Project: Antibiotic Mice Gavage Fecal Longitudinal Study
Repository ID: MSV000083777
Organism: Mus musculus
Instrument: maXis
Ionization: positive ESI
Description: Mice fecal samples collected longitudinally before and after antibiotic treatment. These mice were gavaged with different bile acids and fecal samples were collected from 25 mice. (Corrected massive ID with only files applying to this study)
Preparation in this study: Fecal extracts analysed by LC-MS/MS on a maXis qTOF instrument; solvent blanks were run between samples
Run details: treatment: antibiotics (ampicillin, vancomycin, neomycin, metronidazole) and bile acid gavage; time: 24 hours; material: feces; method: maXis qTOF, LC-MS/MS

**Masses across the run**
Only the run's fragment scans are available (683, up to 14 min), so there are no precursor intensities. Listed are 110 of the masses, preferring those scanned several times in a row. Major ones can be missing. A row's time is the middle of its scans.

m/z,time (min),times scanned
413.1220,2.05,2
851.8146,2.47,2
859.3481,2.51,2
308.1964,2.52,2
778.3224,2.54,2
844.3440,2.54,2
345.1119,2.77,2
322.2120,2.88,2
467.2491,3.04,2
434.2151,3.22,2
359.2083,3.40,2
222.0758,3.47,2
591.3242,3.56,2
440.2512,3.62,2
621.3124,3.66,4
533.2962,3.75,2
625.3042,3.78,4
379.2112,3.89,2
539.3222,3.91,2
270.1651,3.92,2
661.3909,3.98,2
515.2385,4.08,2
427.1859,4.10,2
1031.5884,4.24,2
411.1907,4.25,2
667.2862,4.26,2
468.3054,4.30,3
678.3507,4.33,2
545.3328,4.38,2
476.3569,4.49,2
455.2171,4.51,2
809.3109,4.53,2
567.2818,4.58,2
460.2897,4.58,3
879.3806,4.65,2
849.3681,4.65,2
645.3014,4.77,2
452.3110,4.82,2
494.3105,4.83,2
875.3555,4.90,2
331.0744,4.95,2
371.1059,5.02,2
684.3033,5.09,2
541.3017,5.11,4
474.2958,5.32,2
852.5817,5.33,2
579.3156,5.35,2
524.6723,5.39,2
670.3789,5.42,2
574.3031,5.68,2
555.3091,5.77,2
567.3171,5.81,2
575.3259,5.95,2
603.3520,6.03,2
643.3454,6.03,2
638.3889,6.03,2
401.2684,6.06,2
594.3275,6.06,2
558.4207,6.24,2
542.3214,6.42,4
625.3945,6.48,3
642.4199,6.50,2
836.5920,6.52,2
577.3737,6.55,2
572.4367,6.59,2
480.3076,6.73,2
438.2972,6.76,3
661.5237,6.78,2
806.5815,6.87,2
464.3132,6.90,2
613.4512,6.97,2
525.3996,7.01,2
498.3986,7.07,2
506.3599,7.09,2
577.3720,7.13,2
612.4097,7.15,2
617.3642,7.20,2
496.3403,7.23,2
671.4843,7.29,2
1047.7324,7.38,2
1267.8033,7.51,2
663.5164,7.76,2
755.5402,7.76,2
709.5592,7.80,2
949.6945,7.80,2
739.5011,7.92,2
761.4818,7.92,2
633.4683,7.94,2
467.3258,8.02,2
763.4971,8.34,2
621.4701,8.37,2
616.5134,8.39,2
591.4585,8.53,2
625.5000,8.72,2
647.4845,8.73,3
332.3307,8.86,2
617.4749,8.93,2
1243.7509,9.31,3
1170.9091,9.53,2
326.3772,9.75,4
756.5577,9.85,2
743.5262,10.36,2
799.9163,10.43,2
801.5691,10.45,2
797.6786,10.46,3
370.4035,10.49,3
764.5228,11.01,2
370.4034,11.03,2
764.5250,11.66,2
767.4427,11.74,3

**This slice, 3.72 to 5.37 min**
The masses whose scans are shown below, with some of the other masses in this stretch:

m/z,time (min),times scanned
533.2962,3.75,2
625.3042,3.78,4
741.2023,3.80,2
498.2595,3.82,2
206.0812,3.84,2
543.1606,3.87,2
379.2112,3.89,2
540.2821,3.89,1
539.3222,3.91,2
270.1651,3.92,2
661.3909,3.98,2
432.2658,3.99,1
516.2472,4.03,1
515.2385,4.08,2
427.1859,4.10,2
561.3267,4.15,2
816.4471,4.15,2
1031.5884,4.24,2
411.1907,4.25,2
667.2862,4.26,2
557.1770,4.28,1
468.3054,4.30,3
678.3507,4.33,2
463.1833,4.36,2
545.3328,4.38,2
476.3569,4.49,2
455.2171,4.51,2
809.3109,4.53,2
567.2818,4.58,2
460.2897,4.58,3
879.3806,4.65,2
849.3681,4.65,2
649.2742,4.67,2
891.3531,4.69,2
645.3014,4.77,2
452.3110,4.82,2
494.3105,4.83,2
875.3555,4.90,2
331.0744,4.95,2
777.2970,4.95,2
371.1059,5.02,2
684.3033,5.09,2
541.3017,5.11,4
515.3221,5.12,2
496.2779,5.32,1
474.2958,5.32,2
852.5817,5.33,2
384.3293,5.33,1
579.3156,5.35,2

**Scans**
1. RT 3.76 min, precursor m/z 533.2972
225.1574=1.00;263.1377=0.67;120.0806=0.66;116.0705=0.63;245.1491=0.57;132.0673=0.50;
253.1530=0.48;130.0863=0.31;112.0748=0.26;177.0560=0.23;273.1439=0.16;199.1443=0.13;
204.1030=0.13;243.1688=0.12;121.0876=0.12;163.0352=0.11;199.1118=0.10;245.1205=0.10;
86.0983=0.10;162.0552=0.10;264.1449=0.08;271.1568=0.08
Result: Ion C27H41N4O7+, likely [M+H]+ of C27H40N4O7; structure open.
Annotated peaks: 112.0748 C6H10NO+; 116.0705 C5H10NO2+; 120.0806 C8H10N+; 121.0876 C8H11N+•; 130.0863 C6H12NO2+; 132.0673 C8H8N2+•; 162.0552 C9H8NO2+; 163.0352 C4H7N2O5+; 199.1118 C14H15O+; 199.1443 C10H19N2O2+; 245.1205 C18H15N+•; 245.1491 C11H21N2O4+; 263.1377 C14H19N2O3+; 264.1449 C11H22NO6+; 273.1439 C12H21N2O5+

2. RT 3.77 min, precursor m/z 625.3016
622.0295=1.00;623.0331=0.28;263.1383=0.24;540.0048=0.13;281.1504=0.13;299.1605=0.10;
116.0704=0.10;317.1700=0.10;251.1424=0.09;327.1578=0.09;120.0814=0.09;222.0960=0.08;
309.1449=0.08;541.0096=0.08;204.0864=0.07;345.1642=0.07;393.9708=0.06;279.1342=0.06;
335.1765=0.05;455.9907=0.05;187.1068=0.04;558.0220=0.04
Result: Low-mass fragments fit 120.0814 C8H10N+, 116.0704 C5H10NO2+. No formula scored well. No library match.

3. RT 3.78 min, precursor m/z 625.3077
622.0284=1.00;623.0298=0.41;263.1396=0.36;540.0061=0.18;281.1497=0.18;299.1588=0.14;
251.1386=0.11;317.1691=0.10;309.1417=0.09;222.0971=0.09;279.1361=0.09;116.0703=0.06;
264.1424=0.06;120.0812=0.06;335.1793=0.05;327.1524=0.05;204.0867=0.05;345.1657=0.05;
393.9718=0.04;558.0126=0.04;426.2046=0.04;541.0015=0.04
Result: Ion C29H45N4O11+, likely [M+H]+ of C29H44N4O11; structure open. Some main peaks are unassigned, so the spectrum may be mixed.

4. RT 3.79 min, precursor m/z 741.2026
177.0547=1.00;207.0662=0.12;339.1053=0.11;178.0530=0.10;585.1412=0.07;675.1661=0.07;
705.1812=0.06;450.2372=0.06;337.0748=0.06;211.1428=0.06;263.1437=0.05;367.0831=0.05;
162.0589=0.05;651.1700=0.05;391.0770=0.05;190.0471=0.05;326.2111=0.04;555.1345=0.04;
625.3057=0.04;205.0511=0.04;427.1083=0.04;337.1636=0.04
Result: Ion formula probably C36H37O17+.
Annotated peaks: 177.0547 C10H9O3+; 207.0662 C11H11O4+; 263.1437 C19H19O+; 337.0748 C12H17O11+; 367.0831 C20H15O7+; 555.1345 C24H27O15+ loss of C12H10O2; 651.1700 C33H31O14+ loss of C3H6O3; 705.1812 C36H33O15+ loss of 2 H2O

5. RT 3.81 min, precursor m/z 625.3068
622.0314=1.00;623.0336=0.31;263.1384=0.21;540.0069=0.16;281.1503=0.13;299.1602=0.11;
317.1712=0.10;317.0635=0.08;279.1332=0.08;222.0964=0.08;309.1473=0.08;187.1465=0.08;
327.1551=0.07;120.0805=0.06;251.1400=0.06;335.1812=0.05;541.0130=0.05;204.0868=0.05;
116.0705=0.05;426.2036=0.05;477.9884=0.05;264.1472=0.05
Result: Ion C29H45N4O11+, likely [M+H]+ of C29H44N4O11; structure open. Some main peaks are unassigned, so the spectrum may be mixed.

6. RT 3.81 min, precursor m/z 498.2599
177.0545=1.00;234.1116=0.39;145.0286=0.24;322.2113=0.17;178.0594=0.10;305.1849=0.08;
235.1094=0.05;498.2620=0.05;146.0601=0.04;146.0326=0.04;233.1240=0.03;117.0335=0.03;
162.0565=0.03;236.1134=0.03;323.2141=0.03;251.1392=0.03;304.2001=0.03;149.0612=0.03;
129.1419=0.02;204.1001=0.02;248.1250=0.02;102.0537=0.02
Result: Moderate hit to Di-feruloyl-spermidine, COc1cc(C=CC(=O)NCCCCNCCCNC(=O)C=Cc2ccc(O)c(OC)c2)ccc1O; C27H35N3O6 as [M+H]+. The formula is firmer than the structure. (Benzenoids > Phenols).
Annotated peaks: 145.0286 C9H5O2+; 177.0545 C10H9O3+; 234.1116 C13H16NO3+; 305.1849 C17H25N2O3+ loss of C10H11NO3; 322.2113 C17H28N3O3+ loss of C10H8O3; 498.2620 C27H36N3O6+ precursor

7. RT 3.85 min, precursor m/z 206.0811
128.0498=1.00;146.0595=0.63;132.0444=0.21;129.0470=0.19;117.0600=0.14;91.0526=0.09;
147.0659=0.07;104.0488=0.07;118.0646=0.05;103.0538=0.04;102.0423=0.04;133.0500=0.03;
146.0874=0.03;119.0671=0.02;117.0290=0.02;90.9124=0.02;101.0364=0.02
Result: [M+H]+ of C11H11NO3; best candidate, uncertain: Methyl oxindole-3-acetate, COC(=O)CC1C(=O)Nc2ccccc21. Class: Indoles and derivatives.
Annotated peaks: 104.0488 C7H6N+ loss of C4H6O3; 128.0498 C9H6N+ loss of C2H6O3; 132.0444 C8H6NO+ loss of C3H6O2; 146.0595 C9H8NO+ loss of C2H4O2
Ranked candidates for C11H11NO3 [M+H]+: Methyl oxindole-3-acetate, COC(=O)CC1C(=O)Nc2ccccc21 0.66; 2-(4-oxo-2,3-dihydro-1H-quinolin-2-yl)acetic acid, O=C(O)CC1CC(=O)c2ccccc2N1 0.04; none of these 0.30

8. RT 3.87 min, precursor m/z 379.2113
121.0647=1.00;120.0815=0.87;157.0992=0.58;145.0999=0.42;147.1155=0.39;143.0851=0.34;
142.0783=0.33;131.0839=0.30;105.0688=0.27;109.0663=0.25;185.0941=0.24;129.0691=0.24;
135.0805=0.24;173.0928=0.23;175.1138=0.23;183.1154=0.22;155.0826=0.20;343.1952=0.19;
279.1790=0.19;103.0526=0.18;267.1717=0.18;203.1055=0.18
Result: Low-mass fragments fit 143.0851 C11H11+, 135.0805 C9H11O+, 129.0691 C10H9+, 120.0815 C8H10N+. No formula scored well. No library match.

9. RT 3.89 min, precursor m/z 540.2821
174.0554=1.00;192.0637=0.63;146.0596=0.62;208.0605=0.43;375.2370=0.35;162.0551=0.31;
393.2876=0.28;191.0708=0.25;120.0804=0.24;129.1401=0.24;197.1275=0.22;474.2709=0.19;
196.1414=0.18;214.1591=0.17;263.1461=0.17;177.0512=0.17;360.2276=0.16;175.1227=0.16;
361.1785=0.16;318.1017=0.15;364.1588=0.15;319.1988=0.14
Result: Low-mass fragments fit 120.0804 C8H10N+. No formula scored well. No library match.

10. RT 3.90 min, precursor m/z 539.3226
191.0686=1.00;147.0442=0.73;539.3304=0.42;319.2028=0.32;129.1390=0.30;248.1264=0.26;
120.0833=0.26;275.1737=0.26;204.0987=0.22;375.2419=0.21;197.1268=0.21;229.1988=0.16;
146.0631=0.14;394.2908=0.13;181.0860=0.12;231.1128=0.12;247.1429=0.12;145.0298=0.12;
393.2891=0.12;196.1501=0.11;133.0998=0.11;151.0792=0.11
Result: Ion C30H43N4O5+, likely [M+H]+ of C30H42N4O5; structure open. This scan alone may not settle the call.
Annotated peaks: 129.1390 C7H17N2+; 147.0442 C9H7O2+; 181.0860 C10H13O3+; 191.0686 C9H9N3O2+•; 204.0987 C7H14N3O4+; 231.1128 C13H15N2O2+; 247.1429 C14H19N2O2+; 248.1264 C12H16N4O2+•; 319.2028 C18H27N2O3+; 375.2419 C25H31N2O+ loss of C5H12N2O4; 393.2891 C26H37N2O+ loss of C4H6N2O4
Ranked candidates for C30H42N4O5 [M+H]+: COc1ccc(C=CC(=O)N2CCCCNCCCNC(c3ccc(O)cc3)CC(=O)NCCC2)cc1OC (in silico) 0.12; none of these 0.88

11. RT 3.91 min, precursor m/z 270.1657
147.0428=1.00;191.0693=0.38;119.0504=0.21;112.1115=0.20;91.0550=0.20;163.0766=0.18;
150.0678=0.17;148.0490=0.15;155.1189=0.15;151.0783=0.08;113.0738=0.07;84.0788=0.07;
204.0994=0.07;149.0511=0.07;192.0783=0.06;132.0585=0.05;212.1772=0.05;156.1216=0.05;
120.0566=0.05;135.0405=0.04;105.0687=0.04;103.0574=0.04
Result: Low-mass fragments fit 112.1115 C7H14N+, 91.0550 C7H7+. No formula scored well. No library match.

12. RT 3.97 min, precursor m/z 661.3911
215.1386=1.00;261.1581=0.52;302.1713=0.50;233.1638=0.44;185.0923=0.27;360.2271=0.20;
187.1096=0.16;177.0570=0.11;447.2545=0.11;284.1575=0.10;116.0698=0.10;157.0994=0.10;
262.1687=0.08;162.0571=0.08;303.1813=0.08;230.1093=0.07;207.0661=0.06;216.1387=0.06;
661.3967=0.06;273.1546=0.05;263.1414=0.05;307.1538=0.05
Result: Ion C33H53N6O8+, likely [M+H]+ of C33H52N6O8; structure open. Class: Polypeptides.
Annotated peaks: 116.0698 C5H10NO2+; 177.0570 C13H7N+•; 185.0923 C8H13N2O3+; 187.1096 C11H13N3+•; 215.1386 C10H19N2O3+; 216.1387 C14H18NO+; 233.1638 C14H21N2O+; 273.1546 C11H21N4O4+; 302.1713 C13H24N3O5+; 360.2271 C20H30N3O3+; 447.2545 C18H35N6O7+; 661.3967 C33H53N6O8+ precursor
Ranked candidates for C33H52N6O8 [M+H]+: CC(C)CC(NC(=O)C(N)Cc1ccccc1)C(=O)NC(C(=O)NC(CO)C(=O)N1CCCC1C(=O)NC(C(=O)O)C(C)C)C(C)C (in silico) 0.09; CCC(C)C(NC(=O)C(N)Cc1ccccc1)C(=O)NC(C(=O)NC(CO)C(=O)N1CCCC1C(=O)NC(C(=O)O)C(C)C)C(C)C (in silico) 0.05; none of these 0.86

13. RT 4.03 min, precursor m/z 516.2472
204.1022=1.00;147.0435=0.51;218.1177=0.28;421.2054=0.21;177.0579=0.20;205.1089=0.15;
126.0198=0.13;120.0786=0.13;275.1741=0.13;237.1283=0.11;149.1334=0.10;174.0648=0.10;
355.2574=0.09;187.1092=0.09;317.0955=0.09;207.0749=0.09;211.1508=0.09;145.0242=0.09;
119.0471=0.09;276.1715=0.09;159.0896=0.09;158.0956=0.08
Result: Low-mass fragments fit 158.0956 C11H12N+. No formula scored well. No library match.

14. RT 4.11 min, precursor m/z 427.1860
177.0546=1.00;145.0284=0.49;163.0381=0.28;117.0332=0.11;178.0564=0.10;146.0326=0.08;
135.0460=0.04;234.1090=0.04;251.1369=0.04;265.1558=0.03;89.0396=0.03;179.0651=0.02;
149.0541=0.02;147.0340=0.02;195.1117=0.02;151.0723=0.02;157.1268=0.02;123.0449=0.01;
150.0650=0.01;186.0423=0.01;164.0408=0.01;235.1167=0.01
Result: Ion C23H27N2O6+, likely [M+H]+ of C23H26N2O6; structure open.
Annotated peaks: 117.0332 C8H5O+; 145.0284 C9H5O2+; 163.0381 C9H7O3+; 177.0546 C10H9O3+
Ranked candidates for C23H26N2O6 [M+H]+: COc1cc(C=CC(=O)NCCCCNC(=O)C=Cc2ccc(O)c(O)c2)ccc1O (in silico) 0.20; none of these 0.80

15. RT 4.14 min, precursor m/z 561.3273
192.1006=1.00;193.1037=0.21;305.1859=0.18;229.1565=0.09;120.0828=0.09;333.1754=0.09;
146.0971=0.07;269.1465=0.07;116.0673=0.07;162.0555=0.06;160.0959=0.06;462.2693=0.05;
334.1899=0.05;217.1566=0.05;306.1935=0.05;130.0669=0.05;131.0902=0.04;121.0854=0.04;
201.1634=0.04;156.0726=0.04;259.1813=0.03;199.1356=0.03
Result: Ion C29H45N4O7+, likely [M+H]+ of C29H44N4O7; structure open. This scan alone may not settle the call.
Annotated peaks: 146.0971 C10H12N+; 160.0959 C7H14NO3+; 162.0555 C9H8NO2+; 192.1006 C9H12N4O+•; 305.1859 C17H25N2O3+; 333.1754 C13H25N4O6+

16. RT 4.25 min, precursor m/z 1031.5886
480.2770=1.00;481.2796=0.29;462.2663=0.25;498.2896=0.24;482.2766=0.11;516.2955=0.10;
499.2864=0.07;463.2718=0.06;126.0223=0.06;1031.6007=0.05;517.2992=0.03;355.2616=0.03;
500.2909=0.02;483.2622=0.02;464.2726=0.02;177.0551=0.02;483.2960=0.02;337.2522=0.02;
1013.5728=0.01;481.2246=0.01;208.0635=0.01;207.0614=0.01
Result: Ion formula C52H91N2O14S2+; adduct and structure open. Class: Steroids and steroid derivatives.
Annotated peaks: 126.0223 C2H8NO3S+; 1031.6007 C52H91N2O14S2+ precursor

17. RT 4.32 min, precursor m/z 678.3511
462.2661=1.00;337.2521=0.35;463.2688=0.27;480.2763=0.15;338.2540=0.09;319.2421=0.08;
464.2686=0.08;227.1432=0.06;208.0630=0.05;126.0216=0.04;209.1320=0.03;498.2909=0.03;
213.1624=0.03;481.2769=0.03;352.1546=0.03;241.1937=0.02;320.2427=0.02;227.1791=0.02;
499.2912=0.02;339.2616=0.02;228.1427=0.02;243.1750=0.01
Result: Ion C32H56NO12S+, likely [M+H]+ of C32H55NO12S; structure open. Class: Steroids and steroid derivatives.
Annotated peaks: 208.0630 C7H14NO4S+; 227.1432 C16H19O+; 319.2421 C24H31+; 337.2521 C24H33O+
Ranked candidates for C32H55NO12S [M+H]+: CC(CCC(=O)NCCS(=O)(=O)O)C1CCC2C3C(O)CC4CC(OC5OC(CO)C(O)C(O)C5O)CCC4(C)C3CC(O)C12C 0.43; none of these 0.57

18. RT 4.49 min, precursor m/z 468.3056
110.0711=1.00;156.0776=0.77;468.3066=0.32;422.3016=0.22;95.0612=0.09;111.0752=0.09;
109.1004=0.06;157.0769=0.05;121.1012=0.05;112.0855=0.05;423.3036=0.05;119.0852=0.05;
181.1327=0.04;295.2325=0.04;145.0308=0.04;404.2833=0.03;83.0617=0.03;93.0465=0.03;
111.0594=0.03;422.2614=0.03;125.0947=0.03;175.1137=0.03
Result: Ion C24H42N3O6+, likely [M+H]+ of C24H41N3O6; structure open. Class: Carboxylic acids and derivatives.
Annotated peaks: 95.0612 C5H7N2+; 109.1004 C8H13+; 110.0711 C5H8N3+; 119.0852 C9H11+; 121.1012 C9H13+; 156.0776 C6H10N3O2+; 157.0769 C10H9N2+; 181.1327 C10H17N2O+; 422.3016 C23H40N3O4+ loss of CH2O2; 468.3066 C24H42N3O6+ precursor

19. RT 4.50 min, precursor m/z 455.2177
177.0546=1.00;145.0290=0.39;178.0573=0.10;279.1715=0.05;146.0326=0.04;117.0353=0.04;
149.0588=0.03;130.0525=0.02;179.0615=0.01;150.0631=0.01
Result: Ion C25H31N2O6+, likely [M+H]+ of C25H30N2O6; structure open. Class: Cinnamic acids and derivatives.
Annotated peaks: 145.0290 C9H5O2+; 177.0546 C10H9O3+; 279.1715 C15H23N2O3+ loss of C10H8O3
Ranked candidates for C25H30N2O6 [M+H]+: COc1cc(C=CC(=O)NCCCCCNC(=O)C=Cc2ccc(O)c(OC)c2)ccc1O (in silico) 0.21; none of these 0.79

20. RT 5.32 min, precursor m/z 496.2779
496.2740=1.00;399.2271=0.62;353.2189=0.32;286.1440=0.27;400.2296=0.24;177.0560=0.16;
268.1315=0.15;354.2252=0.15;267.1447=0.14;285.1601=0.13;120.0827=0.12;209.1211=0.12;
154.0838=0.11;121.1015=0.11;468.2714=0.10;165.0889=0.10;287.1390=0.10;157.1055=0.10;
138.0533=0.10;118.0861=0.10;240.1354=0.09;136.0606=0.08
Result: Low-mass fragments fit 121.1015 C9H13+, 118.0861 C5H12NO2+. No formula scored well. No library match.

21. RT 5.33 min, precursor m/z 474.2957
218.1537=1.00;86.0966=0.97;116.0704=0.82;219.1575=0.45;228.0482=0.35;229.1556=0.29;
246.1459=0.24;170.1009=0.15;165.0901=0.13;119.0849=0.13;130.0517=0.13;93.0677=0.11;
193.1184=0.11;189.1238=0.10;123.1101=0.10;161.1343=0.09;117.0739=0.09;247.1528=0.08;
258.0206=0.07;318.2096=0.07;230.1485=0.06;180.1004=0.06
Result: Ion formula probably C26H40N3O5+.
Annotated peaks: 86.0966 C5H12N+; 116.0704 C5H10NO2+; 119.0849 C9H11+; 130.0517 C8H6N2+•; 165.0901 C10H13O2+; 189.1238 C8H17N2O3+; 193.1184 C7H17N2O4+; 218.1537 C14H20NO+; 229.1556 C11H21N2O3+; 230.1485 C10H20N3O3+
Ranked candidates for C26H39N3O5 [M+H]+: CCC(C(=O)NCC(=O)N(C)C(C(=O)N1CCCC1C(=O)O)C(C)C)C(C)(C)c1ccccc1 0.14; none of these 0.86

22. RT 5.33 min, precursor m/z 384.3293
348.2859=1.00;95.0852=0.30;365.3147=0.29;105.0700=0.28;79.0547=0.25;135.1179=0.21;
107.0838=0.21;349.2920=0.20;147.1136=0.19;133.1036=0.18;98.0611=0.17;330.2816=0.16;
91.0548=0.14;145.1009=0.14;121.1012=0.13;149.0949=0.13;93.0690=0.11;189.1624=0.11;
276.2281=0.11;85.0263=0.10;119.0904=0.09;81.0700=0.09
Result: Low-mass fragments fit 145.1009 C11H13+, 121.1012 C9H13+, 105.0700 C8H9+, 95.0852 C7H11+, 93.0690 C7H9+, 91.0548 C7H7+, 81.0700 C6H9+, 79.0547 C6H7+. Formula candidates: C23H46NOS+, score 0.16. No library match.

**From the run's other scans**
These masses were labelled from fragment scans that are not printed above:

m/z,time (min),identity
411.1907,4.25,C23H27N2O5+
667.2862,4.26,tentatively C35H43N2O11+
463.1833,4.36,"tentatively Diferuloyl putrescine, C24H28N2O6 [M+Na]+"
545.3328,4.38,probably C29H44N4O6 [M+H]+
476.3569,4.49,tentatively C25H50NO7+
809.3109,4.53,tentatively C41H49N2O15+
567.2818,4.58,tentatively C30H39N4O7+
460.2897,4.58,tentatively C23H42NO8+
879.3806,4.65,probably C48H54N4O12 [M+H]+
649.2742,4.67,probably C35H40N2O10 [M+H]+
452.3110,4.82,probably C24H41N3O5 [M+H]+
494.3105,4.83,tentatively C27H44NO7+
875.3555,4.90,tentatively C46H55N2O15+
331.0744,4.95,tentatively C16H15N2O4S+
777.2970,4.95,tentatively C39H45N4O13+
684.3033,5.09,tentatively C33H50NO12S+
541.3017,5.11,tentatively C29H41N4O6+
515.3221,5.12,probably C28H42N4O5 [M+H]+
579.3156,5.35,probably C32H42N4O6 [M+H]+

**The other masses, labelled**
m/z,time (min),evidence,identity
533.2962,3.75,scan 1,probably C27H40N4O7 [M+H]+
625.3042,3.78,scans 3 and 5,probably C29H44N4O11 [M+H]+ (the spectrum may be mixed)
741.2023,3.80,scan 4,tentatively C36H37O17+
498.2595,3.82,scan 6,"tentatively Di-feruloyl-spermidine or an isomer, C27H35N3O6 [M+H]+"
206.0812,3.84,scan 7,"tentatively Methyl oxindole-3-acetate, C11H11NO3 [M+H]+"
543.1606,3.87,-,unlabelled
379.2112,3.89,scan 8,unlabelled
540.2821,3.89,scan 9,unlabelled
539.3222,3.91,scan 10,probably C30H42N4O5 [M+H]+
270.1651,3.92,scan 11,unlabelled
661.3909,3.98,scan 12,probably C33H52N6O8 [M+H]+
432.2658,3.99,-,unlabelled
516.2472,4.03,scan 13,unlabelled
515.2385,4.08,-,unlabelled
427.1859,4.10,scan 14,probably C23H26N2O6 [M+H]+
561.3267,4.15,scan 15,probably C29H44N4O7 [M+H]+
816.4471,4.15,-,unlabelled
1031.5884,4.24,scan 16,C52H91N2O14S2+
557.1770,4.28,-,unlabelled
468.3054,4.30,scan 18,probably C24H41N3O6 [M+H]+
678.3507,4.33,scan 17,probably C32H55NO12S [M+H]+
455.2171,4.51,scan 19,probably C25H30N2O6 [M+H]+
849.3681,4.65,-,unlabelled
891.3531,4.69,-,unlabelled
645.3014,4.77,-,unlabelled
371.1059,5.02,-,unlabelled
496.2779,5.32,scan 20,unlabelled
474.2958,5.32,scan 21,tentatively C26H40N3O5+
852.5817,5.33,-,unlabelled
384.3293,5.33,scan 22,unlabelled